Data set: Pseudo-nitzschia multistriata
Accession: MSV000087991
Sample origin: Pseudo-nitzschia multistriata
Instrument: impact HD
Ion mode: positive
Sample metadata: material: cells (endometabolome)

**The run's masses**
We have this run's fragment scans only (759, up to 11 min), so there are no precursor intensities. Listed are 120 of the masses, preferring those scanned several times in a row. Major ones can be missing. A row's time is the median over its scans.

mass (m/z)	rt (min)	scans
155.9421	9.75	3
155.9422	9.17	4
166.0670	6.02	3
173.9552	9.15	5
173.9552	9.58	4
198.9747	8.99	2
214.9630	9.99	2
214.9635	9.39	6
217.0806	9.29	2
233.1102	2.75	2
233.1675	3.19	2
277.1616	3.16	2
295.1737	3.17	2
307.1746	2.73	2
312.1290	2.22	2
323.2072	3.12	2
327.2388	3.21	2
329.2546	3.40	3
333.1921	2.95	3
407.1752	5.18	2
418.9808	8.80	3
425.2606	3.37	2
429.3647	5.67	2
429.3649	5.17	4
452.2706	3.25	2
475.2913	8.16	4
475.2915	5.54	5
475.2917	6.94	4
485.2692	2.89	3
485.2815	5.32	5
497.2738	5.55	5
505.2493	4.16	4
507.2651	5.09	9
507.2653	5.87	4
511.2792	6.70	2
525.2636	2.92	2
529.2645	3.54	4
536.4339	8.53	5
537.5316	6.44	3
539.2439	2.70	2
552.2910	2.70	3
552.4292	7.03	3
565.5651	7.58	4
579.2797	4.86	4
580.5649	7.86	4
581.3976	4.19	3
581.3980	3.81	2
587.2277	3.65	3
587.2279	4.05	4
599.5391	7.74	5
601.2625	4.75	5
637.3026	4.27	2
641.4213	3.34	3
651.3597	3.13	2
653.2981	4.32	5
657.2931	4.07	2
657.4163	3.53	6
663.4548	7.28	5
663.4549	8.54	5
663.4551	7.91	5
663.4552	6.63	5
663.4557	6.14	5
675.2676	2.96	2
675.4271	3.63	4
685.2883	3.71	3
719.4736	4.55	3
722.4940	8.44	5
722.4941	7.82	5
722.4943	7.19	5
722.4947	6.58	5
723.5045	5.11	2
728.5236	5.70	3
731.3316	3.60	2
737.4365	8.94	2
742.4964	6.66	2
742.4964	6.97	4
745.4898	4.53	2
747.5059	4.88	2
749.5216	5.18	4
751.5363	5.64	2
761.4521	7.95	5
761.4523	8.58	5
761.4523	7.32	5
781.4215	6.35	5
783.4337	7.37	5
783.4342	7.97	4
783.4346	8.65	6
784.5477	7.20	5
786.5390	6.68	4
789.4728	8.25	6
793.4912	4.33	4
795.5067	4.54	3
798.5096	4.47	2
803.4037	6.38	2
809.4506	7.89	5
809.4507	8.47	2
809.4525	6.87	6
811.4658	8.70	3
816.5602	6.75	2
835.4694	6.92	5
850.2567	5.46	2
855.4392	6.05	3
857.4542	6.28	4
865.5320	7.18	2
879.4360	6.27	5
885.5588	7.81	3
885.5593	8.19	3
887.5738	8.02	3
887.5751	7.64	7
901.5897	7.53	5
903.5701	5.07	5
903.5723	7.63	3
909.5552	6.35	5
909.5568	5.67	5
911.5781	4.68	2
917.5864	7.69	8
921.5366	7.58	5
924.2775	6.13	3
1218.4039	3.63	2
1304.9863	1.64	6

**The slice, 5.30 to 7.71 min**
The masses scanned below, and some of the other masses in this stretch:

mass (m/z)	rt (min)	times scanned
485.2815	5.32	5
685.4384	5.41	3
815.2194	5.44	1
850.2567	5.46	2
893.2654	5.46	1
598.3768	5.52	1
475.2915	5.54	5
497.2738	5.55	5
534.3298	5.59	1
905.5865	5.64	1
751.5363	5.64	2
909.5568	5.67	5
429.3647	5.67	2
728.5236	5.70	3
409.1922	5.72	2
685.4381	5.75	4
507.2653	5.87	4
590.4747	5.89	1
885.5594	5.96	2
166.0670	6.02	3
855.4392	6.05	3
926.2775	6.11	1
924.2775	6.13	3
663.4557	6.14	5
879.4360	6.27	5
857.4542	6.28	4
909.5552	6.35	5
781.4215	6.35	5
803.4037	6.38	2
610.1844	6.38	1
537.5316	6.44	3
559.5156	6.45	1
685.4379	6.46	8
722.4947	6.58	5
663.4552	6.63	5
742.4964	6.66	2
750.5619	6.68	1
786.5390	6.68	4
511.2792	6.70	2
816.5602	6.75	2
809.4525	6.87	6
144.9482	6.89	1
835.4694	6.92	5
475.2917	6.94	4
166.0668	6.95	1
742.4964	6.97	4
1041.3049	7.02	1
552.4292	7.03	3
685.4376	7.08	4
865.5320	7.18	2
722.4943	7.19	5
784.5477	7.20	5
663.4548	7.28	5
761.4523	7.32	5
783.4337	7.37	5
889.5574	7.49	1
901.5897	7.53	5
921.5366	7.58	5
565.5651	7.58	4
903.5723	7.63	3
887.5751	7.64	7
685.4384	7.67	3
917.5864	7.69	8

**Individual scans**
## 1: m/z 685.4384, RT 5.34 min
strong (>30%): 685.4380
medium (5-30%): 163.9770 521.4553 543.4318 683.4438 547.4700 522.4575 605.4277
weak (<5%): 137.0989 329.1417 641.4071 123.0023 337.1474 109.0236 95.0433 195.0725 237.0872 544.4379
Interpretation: Tentative composition C42H63NaO4P+. This ion alone may not settle the call.

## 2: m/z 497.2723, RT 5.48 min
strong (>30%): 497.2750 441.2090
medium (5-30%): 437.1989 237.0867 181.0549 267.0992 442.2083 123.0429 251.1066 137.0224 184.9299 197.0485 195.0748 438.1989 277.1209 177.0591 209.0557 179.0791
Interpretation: Losses from the precursor: C4H8 to 441.2090, C3H9N to 438.1989.

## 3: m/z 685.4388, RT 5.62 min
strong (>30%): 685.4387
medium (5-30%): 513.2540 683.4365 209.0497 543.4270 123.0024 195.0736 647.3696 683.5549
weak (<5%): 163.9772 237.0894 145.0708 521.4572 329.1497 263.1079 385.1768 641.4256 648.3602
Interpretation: Tentative composition C42H63NaO4P+. This ion alone may not settle the call.

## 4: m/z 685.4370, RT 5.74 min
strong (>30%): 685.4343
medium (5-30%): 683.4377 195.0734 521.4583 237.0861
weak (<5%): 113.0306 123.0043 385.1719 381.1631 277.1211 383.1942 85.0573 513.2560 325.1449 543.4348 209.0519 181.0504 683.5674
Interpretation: Tentative composition C42H63NaO4P+. This ion alone may not settle the call.

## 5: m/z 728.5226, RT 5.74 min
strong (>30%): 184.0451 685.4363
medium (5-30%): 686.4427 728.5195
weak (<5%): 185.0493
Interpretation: Tentative composition C40H75NO8P+. This ion alone may not settle the call.

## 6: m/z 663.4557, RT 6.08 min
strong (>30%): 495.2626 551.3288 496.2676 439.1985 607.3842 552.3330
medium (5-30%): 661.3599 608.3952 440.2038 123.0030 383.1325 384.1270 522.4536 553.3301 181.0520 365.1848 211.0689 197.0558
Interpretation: The ion is C42H64O4P+. This scan alone may not settle the call.

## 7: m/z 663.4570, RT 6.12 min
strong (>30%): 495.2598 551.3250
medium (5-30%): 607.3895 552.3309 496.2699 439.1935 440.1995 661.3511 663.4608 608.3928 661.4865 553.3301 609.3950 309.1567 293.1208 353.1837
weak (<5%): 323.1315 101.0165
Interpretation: The ion is C42H64O4P+. This scan alone may not settle the call. Much of the strong signal is not assigned to this ion.

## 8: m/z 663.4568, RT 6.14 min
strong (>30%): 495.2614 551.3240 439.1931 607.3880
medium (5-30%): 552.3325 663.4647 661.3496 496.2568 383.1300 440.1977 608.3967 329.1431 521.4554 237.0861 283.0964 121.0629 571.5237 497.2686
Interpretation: Tentative composition C42H64O4P+.

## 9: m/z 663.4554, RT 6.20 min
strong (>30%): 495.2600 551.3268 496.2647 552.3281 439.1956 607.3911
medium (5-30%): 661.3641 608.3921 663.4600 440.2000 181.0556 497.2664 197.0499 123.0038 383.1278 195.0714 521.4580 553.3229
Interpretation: The ion is C42H64O4P+. This scan alone may not settle the call. Much of the strong signal is not assigned to this ion.

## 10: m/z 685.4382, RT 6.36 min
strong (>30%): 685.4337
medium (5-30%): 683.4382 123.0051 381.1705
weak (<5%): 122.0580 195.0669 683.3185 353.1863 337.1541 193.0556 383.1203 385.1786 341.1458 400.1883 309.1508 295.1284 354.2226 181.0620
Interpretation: Tentative composition C42H63NaO4P+. This ion alone may not settle the call.

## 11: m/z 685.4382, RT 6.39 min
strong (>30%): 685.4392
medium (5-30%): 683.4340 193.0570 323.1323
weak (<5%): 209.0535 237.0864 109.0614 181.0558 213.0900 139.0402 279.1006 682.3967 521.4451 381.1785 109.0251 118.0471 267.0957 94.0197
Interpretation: The ion is C42H63NaO4P+. This ion alone may not settle the call.

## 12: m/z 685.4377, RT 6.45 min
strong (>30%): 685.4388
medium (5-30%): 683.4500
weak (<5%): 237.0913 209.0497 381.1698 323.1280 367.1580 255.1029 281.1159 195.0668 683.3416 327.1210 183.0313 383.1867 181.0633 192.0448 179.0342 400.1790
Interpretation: The ion is C42H63NaO4P+. This ion alone may not settle the call.

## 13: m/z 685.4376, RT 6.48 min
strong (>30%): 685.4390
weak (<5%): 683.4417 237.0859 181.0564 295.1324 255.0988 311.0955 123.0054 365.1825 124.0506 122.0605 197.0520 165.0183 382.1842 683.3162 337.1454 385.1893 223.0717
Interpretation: The ion is C42H63NaO4P+. This ion alone may not settle the call.

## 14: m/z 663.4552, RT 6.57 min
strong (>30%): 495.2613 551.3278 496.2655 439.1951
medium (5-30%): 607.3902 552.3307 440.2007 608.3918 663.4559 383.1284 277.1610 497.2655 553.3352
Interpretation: The ion is C42H64O4P+. This scan alone may not settle the call.

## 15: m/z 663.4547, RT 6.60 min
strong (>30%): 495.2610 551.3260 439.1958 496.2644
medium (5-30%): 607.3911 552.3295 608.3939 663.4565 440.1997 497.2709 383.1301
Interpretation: The ion is C42H64O4P+. This scan alone may not settle the call.

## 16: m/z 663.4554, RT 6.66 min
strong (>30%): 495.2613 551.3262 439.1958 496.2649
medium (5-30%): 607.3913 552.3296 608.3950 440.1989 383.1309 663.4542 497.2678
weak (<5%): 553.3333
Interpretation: The ion is C42H64O4P+. This scan alone may not settle the call.

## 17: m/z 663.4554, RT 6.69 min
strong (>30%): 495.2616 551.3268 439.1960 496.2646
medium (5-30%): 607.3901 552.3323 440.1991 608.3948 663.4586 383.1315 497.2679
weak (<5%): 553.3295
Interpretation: The ion is C42H64O4P+. This scan alone may not settle the call.

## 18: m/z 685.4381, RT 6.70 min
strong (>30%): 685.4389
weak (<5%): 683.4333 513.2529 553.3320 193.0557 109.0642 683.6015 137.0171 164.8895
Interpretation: The ion is C42H63NaO4P+. This ion alone may not settle the call.

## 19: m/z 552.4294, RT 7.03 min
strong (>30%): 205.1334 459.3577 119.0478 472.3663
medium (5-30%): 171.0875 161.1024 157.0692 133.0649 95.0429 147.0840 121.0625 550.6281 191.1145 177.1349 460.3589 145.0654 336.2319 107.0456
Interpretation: Low-mass fragments fit 171.0875 C6H11N4O2+.

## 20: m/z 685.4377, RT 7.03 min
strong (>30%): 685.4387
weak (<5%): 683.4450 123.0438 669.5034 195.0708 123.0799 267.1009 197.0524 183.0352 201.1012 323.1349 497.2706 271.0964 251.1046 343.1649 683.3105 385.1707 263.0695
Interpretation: Tentative composition C42H63NaO4P+. This ion alone may not settle the call.

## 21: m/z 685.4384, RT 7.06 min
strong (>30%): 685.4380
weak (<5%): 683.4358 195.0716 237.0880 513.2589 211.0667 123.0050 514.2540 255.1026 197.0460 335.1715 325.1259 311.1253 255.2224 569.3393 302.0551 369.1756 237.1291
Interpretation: Tentative composition C42H63NaO4P+. This ion alone may not settle the call.

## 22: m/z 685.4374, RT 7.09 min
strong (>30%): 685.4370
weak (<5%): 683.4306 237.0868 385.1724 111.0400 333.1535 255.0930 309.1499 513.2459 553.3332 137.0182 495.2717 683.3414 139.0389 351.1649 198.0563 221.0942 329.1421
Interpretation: Tentative composition C42H63NaO4P+. This ion alone may not settle the call.

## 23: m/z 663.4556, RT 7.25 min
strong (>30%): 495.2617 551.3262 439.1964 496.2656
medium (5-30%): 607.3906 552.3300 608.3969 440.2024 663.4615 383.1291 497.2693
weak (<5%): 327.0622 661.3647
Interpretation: The ion is C42H64O4P+. This scan alone may not settle the call.

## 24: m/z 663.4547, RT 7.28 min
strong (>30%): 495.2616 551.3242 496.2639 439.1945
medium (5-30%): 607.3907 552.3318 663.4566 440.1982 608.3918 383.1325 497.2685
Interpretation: The ion is C42H64O4P+. This scan alone may not settle the call.

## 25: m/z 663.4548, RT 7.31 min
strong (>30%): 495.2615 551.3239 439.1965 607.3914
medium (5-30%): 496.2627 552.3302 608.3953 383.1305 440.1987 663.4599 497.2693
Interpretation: The ion is C42H64O4P+. This scan alone may not settle the call.

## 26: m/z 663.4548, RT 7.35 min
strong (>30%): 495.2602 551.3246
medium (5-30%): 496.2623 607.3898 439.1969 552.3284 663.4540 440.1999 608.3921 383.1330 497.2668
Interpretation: The ion is C42H64O4P+. This scan alone may not settle the call. Much of the strong signal is not assigned to this ion.

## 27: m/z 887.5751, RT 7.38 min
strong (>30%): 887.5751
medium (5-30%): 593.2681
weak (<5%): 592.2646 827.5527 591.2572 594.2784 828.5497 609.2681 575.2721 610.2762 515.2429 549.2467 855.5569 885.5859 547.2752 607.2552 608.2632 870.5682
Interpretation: Losses from the precursor: C2H4O2 to 827.5527.

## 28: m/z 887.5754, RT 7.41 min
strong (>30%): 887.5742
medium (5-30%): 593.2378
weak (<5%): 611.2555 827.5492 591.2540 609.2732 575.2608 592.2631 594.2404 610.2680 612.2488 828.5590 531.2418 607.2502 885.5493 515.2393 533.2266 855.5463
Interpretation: Losses from the precursor: CH4O to 855.5463.

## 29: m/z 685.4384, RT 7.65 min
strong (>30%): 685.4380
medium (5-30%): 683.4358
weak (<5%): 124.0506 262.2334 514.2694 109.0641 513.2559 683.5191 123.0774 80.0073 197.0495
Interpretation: The ion is C42H63NaO4P+. This ion alone may not settle the call.

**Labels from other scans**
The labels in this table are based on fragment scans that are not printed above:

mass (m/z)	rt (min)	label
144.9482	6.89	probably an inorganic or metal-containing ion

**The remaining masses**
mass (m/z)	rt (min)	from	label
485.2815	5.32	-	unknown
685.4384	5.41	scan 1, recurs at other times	tentatively C42H63NaO4P+ (perhaps background, or a peak's tail)
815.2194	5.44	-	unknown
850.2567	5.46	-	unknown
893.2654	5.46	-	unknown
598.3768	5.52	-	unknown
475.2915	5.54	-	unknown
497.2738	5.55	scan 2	unknown
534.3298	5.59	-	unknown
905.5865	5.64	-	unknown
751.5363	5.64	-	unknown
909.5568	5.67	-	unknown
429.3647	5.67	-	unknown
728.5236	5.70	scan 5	tentatively C40H75NO8P+
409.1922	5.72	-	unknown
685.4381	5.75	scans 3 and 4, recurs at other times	tentatively C42H63NaO4P+ (perhaps background, or a peak's tail)
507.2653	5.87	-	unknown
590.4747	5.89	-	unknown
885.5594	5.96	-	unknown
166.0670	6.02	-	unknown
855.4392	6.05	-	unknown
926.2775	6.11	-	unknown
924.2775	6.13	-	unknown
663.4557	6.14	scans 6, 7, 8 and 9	probably C42H64O4P+
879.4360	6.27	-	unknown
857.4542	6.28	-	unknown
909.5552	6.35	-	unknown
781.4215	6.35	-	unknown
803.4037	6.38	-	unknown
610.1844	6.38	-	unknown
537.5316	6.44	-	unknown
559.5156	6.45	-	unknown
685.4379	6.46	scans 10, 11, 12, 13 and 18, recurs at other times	tentatively C42H63NaO4P+ (perhaps background, or a peak's tail)
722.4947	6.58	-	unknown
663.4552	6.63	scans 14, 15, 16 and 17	probably C42H64O4P+
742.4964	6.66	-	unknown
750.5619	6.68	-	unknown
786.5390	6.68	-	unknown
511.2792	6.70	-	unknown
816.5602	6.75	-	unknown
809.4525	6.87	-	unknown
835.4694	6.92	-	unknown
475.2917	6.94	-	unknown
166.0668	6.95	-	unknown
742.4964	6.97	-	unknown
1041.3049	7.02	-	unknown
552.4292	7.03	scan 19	unknown
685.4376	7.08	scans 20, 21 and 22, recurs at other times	tentatively C42H63NaO4P+ (perhaps background, or a peak's tail)
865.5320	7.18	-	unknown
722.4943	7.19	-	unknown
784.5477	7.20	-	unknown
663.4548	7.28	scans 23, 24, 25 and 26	probably C42H64O4P+
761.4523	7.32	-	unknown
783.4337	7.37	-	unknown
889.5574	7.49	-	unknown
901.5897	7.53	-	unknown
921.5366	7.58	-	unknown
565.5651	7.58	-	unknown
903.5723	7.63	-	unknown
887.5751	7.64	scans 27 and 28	unknown
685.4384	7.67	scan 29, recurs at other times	probably C42H63NaO4P+ (perhaps background, or a peak's tail)
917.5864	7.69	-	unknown